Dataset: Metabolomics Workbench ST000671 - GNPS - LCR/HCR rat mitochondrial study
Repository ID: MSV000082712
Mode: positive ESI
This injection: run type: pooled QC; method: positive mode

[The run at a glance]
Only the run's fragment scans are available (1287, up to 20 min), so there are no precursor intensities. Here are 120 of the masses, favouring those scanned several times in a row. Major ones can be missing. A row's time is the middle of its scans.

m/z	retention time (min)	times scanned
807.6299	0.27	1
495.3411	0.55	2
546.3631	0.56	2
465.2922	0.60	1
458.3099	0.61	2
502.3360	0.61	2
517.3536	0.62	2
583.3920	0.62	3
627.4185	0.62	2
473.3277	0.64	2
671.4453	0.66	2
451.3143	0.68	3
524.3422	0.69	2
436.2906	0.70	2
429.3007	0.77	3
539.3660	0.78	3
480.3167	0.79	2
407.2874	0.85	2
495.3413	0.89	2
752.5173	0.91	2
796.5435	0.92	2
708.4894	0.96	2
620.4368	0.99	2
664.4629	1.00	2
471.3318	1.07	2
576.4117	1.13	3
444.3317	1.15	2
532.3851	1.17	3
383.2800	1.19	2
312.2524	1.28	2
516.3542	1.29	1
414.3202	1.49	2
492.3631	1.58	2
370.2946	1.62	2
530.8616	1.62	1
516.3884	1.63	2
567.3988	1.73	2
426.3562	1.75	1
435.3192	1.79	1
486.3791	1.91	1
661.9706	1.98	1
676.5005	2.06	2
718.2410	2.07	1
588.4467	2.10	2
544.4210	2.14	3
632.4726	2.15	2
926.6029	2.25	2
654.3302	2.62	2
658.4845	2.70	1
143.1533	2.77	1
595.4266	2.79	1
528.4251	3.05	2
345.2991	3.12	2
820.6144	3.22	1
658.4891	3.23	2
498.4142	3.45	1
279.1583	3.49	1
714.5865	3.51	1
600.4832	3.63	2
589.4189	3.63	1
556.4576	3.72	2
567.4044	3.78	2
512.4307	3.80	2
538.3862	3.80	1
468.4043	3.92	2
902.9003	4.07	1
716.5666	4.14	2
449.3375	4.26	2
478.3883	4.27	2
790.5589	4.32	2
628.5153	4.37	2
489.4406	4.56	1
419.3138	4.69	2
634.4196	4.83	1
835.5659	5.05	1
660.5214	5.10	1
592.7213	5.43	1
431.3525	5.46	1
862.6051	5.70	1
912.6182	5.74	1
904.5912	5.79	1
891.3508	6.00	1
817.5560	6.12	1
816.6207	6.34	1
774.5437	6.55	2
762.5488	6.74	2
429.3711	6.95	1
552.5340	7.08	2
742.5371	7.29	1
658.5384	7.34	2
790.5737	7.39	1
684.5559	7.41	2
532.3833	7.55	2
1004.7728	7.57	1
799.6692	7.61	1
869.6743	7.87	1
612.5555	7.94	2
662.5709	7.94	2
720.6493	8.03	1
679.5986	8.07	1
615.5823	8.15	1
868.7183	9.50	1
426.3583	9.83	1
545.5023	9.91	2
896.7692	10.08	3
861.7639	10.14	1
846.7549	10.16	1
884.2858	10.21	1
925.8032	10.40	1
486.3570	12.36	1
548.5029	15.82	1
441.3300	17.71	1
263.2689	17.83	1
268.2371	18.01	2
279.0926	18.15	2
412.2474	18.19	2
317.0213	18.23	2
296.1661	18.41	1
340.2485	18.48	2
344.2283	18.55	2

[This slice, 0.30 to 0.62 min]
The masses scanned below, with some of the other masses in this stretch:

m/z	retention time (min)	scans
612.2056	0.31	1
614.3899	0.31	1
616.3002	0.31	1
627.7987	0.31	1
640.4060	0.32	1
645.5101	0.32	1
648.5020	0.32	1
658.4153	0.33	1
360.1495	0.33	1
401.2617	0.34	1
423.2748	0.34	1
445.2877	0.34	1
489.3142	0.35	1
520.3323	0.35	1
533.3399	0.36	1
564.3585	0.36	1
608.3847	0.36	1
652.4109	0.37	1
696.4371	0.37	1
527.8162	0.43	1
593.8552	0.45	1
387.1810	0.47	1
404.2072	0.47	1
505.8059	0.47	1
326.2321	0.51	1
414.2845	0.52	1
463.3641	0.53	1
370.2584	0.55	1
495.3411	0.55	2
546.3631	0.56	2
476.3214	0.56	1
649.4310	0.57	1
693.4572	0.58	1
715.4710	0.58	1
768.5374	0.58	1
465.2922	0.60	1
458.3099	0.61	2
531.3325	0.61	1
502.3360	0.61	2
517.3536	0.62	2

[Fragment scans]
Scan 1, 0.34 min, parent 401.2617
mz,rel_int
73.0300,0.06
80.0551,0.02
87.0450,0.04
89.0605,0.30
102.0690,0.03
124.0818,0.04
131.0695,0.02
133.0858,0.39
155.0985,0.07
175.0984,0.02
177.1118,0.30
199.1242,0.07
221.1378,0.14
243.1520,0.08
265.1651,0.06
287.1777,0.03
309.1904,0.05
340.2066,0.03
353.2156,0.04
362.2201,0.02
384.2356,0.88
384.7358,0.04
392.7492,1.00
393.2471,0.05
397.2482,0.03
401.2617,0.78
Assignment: Mass differences fit NH3 to 384.2356. Small ions: 89.0605 C4H9O2+.

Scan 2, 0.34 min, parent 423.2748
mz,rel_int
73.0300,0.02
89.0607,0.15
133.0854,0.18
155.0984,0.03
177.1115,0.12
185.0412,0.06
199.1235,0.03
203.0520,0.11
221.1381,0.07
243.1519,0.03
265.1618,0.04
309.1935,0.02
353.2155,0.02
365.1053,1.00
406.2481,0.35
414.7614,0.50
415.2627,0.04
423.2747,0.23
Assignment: Mass differences fit NH3 to 406.2481. Small ions: 89.0607 C4H9O2+.

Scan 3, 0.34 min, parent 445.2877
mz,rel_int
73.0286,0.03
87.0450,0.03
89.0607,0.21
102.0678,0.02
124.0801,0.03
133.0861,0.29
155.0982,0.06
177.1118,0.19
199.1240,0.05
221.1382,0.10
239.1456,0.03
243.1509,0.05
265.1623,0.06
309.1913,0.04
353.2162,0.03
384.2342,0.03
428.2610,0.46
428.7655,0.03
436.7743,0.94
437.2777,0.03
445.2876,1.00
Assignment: Mass differences fit NH3 to 428.2610. Small ions: 89.0607 C4H9O2+.

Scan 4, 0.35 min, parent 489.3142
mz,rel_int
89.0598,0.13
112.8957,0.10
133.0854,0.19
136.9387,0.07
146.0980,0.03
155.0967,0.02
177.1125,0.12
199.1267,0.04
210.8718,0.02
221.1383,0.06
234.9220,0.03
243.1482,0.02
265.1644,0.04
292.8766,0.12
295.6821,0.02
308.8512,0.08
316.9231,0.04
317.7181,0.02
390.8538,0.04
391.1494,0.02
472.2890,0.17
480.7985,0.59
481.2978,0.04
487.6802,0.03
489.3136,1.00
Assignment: Mass differences fit NH3 to 472.2890. Small ions: 89.0598 C4H9O2+.

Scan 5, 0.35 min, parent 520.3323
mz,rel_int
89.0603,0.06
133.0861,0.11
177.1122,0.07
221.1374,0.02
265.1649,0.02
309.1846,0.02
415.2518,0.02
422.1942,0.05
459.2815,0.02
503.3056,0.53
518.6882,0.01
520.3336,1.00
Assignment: Likely undecaethylene glycol, OCCOCCOCCOCCOCCOCCOCCOCCOCCOCCOCCO (C22H46O12, [M+NH4]+). (p = 0.84). Class: Organooxygen compounds.
Possible structures for C22H46O12 [M+NH4]+ (probability): 0.84 undecaethylene glycol, OCCOCCOCCOCCOCCOCCOCCOCCOCCOCCOCCO | 0.16 something else
Peak formulas, by exact mass: 89.0603 C4H9O2+ (piece *CCOCCO) | 133.0861 C6H13O3+ (piece *CCOCCOCCO) | 177.1122 C8H17O4+ (piece *CCOCCOCCOCCO) | 221.1374 C10H21O5+ (piece *CCOCCOCCOCCOCCO) | 503.3056 C22H47O12+ (loss of NH3) | 520.3336 precursor

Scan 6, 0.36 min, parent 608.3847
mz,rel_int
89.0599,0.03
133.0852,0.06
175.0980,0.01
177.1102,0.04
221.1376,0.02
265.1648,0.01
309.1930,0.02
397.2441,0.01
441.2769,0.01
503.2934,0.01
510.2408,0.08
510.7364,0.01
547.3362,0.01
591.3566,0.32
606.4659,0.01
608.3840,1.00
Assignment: [M+NH4]+ of C26H54O14; best candidate, uncertain: HO-PEG13-OH, OCCOCCOCCOCCOCCOCCOCCOCCOCCOCCOCCOCCOCCO. (p = 0.67). Class: Organooxygen compounds.
Possible structures for C26H54O14 [M+NH4]+ (probability): 0.67 HO-PEG13-OH, OCCOCCOCCOCCOCCOCCOCCOCCOCCOCCOCCOCCOCCO | 0.33 something else
Peak formulas, by exact mass: 89.0599 C4H9O2+ | 133.0852 C6H13O3+ | 221.1376 C10H21O5+ | 265.1648 C12H25O6+ | 547.3362 C24H51O13+ (loss of C2H7NO) | 591.3566 C26H55O14+ (loss of NH3) | 608.3840 precursor

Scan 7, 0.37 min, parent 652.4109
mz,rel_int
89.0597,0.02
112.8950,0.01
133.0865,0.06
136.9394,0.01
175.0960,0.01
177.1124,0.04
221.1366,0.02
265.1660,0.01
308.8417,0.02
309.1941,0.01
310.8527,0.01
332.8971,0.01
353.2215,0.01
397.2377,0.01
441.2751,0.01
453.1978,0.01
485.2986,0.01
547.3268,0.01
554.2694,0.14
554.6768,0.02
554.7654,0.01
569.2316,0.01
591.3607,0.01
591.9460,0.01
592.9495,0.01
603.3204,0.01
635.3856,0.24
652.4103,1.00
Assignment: [M+NH4]+ of C28H58O15; best candidate, uncertain: HO-PEG14-OH, OCCOCCOCCOCCOCCOCCOCCOCCOCCOCCOCCOCCOCCOCCO. (p = 0.61). Class: Organooxygen compounds.
Possible structures for C28H58O15 [M+NH4]+ (probability): 0.61 HO-PEG14-OH, OCCOCCOCCOCCOCCOCCOCCOCCOCCOCCOCCOCCOCCOCCO | 0.39 something else
Peak formulas, by exact mass: 89.0597 C4H9O2+ | 133.0865 C6H13O3+ | 177.1124 C8H17O4+ | 265.1660 C12H25O6+ | 591.3607 C26H55O14+ (loss of C2H7NO) | 635.3856 C28H59O15+ (loss of NH3) | 652.4103 precursor

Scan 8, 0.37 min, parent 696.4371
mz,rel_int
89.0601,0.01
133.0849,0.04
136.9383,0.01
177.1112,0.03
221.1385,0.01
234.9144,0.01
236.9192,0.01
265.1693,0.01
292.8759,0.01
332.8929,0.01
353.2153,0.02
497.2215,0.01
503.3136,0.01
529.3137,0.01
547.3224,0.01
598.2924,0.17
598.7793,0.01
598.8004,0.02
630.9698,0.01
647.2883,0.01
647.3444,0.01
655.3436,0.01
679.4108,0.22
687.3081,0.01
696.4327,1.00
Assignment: Mass differences fit NH3 to 679.4108. Small ions: 89.0601 C4H9O2+.

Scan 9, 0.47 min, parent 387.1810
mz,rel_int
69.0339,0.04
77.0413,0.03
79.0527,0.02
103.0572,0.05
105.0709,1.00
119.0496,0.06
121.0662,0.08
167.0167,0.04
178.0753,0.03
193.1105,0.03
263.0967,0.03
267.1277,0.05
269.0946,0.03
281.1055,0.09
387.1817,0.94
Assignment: Best ion formula, uncertain: C22H27O6+. This scan alone may not settle the call. (p = 0.79).
Possible structures for C22H26O6 [M+H]+ (probability): 0.33 Cc1ccc(C2OC3COC(c4ccc(C)cc4)OC3C(C(O)CO)O2)cc1 | 0.05 Cc1ccc(C2OC3COC(c4ccccc4C)OC3C(C(O)CO)O2)cc1 | 0.04 Cc1ccccc1C1OC2COC(c3ccccc3C)OC2C(C(O)CO)O1 | 0.04 Cc1cccc(C2OC3COC(c4cccc(C)c4)OC3C(C(O)CO)O2)c1 | 0.54 something else
Peak formulas, by exact mass: 105.0709 C8H9+ | 119.0496 C8H7O+ | 387.1817 precursor

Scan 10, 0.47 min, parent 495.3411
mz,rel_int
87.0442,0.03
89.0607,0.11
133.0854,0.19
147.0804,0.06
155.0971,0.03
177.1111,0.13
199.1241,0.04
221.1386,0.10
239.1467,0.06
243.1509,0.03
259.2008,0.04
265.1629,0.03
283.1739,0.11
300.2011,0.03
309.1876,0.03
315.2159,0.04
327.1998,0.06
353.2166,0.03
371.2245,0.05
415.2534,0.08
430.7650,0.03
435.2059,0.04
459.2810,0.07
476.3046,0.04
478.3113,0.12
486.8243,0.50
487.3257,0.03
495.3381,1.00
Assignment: Small ions: 89.0607 C4H9O2+, 87.0442 C4H7O2+.

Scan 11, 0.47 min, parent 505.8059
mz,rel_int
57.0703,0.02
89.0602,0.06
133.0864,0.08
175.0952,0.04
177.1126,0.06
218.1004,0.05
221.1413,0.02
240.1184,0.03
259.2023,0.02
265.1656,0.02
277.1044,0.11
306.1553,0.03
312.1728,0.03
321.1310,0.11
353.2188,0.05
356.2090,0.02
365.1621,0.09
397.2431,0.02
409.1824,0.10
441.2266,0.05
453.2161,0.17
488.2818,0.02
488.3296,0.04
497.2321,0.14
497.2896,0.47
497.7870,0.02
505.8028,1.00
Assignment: Small ions: 133.0864 C6H13O3+, 89.0602 C4H9O2+, 57.0703 C4H9+.

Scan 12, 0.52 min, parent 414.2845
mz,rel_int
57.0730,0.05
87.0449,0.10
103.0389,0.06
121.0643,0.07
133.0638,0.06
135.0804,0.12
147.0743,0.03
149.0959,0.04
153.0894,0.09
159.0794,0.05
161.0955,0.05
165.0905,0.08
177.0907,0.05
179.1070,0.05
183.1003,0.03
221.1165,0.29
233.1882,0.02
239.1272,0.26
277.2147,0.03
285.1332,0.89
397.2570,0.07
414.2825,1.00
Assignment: Ion C22H40NO6+, likely [M+NH4]+ of C22H36O6; structure open. (p = 0.85).
Possible structures for C22H36O6 [M+NH4]+ (probability): 0.11 CC(C)(C)CC(C)(C)c1ccc(OCCOCCOCCOCC(=O)O)cc1 (in silico) | 0.08 2-[2-[2-[2-(4-octylphenoxy)ethoxy]ethoxy]ethoxy]acetic acid, CCCCCCCCc1ccc(OCCOCCOCCOCC(=O)O)cc1 | 0.05 CCCCCC(C)(C)c1ccc(OCCOCCOCCOCC(=O)O)cc1 | 0.76 something else
Peak formulas, by exact mass: 87.0449 C4H7O2+ | 103.0389 C4H7O3+ | 121.0643 C8H9O+ | 135.0804 C9H11O+ | 149.0959 C10H13O+ | 161.0955 C11H13O+ | 165.0905 C10H13O2+ | 177.0907 C11H13O2+ | 179.1070 C11H15O2+ | 221.1165 C13H17O3+ | 239.1272 C13H19O4+ (loss of C9H21NO2) | 285.1332 C14H21O6+ (loss of C8H19N) | 397.2570 C22H37O6+ (loss of NH3) | 414.2825 precursor

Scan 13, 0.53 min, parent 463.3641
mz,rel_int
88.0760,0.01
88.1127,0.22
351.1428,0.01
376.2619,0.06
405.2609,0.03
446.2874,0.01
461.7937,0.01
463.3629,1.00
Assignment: Small ions: 88.1127 C5H14N+. Ranked ion formulas (unconfirmed): C26H47N4O3+ 0.20.

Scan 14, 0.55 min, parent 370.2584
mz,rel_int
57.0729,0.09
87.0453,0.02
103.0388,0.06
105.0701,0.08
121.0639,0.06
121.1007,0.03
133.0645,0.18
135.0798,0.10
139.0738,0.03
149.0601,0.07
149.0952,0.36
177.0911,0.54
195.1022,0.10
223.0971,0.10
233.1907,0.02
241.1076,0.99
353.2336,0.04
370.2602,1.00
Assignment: Ion C20H36NO5+, likely [M+NH4]+ of C20H32O5; structure open. (p = 0.85).
Possible structures for C20H32O5 [M+NH4]+ (probability): 0.13 CC(C)(C)CC(C)(C)c1ccc(OCCOCCOCC(=O)O)cc1 (in silico) | 0.10 CCCCCC(C)(C)c1ccc(OCCOCCOCC(=O)O)cc1 | 0.03 2-[2-[2-(4-octylphenoxy)ethoxy]ethoxy]acetic acid, CCCCCCCCc1ccc(OCCOCCOCC(=O)O)cc1 | 0.74 something else
Peak formulas, by exact mass: 103.0388 C4H7O3+ | 105.0701 C8H9+ | 133.0645 C9H9O+ | 135.0798 C9H11O+ | 149.0601 C9H9O2+ | 177.0911 C11H13O2+ | 195.1022 C11H15O3+ (loss of C9H21NO2) | 241.1076 C12H17O5+ (loss of C8H19N) | 370.2602 precursor

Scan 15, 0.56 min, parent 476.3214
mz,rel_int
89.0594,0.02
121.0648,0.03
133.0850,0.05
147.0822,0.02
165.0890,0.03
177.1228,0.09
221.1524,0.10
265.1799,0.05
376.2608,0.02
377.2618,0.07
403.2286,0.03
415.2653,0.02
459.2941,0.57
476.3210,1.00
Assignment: Best ion formula, uncertain: C24H46NO8+. This ion alone may not settle the call. (p = 0.81).
Peak formulas, by exact mass: 121.0648 C8H9O+ | 221.1524 C14H21O2+ | 459.2941 C24H43O8+ (loss of NH3) | 476.3210 precursor

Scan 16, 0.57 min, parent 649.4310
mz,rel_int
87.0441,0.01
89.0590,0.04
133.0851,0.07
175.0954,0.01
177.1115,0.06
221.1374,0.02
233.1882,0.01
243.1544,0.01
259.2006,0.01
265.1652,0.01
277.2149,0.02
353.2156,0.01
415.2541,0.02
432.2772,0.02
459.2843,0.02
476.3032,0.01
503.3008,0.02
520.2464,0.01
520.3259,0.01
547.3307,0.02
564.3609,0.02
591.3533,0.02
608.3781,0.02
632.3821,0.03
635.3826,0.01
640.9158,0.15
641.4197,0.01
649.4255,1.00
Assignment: Small ions: 89.0590 C4H9O2+, 87.0441 C4H7O2+.

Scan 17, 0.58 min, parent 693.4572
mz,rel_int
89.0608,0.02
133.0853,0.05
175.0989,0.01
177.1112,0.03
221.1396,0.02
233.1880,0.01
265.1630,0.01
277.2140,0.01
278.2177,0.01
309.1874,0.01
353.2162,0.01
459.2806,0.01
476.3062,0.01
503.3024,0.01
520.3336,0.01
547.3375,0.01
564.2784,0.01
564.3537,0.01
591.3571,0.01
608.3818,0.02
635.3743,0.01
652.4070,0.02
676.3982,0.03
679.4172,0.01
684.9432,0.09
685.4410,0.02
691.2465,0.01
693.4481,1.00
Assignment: Small ions: 89.0608 C4H9O2+.

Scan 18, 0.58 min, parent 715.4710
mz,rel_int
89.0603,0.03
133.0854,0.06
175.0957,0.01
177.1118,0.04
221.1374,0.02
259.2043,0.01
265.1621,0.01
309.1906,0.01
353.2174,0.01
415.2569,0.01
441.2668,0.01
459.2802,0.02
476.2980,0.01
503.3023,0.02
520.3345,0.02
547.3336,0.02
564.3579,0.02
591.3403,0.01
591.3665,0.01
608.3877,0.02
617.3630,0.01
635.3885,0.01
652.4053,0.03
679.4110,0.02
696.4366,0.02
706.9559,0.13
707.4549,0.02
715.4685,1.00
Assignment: Small ions: 89.0603 C4H9O2+.

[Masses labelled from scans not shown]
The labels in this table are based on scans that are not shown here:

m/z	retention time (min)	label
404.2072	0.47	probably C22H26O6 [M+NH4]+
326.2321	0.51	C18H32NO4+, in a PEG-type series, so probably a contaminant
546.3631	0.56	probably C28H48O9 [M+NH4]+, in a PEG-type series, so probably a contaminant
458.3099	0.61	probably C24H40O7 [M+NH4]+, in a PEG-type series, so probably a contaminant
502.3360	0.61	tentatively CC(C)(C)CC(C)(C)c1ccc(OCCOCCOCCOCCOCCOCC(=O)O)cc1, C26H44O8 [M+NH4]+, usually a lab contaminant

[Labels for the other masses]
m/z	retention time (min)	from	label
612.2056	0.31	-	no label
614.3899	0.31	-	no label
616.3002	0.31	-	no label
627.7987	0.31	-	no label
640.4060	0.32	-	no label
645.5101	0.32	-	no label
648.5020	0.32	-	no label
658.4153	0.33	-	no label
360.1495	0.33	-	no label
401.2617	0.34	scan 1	no label
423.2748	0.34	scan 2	no label
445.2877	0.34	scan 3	no label
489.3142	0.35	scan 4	no label
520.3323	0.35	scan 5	likely undecaethylene glycol, C22H46O12 [M+NH4]+, usually a lab contaminant
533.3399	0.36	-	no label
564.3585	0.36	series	likely an ethoxylated polymer, in a series 44.026 Da apart in neutral mass
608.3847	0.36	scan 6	tentatively HO-PEG13-OH, C26H54O14 [M+NH4]+, usually a lab contaminant
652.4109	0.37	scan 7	tentatively HO-PEG14-OH, C28H58O15 [M+NH4]+, usually a lab contaminant
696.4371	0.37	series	likely an ethoxylated polymer, in a series 44.026 Da apart in neutral mass
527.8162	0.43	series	likely an ethoxylated polymer, in a series 44.026 Da apart in neutral mass
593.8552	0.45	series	likely an ethoxylated polymer, in a series 44.026 Da apart in neutral mass
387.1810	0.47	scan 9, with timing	probably [M+H]+ of the molecule that gives 404.2072 (C22H26O6)
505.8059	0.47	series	likely an ethoxylated polymer, in a series 44.026 Da apart in neutral mass
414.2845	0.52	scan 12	probably C22H36O6 [M+NH4]+, in a PEG-type series, so probably a contaminant
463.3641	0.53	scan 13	no label
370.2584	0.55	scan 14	probably C20H32O5 [M+NH4]+, in a PEG-type series, so probably a contaminant
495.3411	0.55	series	likely an ethoxylated polymer, in a series 44.026 Da apart in neutral mass
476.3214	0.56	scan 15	tentatively C24H46NO8+
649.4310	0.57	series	likely an ethoxylated polymer, in a series 44.026 Da apart in neutral mass
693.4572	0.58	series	likely an ethoxylated polymer, in a series 44.026 Da apart in neutral mass
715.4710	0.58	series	likely an ethoxylated polymer, in a series 44.026 Da apart in neutral mass
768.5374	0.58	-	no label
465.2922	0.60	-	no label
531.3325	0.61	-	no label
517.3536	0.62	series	likely an ethoxylated polymer, in a series 44.026 Da apart in neutral mass

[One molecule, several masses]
- At 0.47 min, 2 masses probably come from one molecule, C22H26O6: 404.2072 [M+NH4]+ and 387.1810 [M+H]+.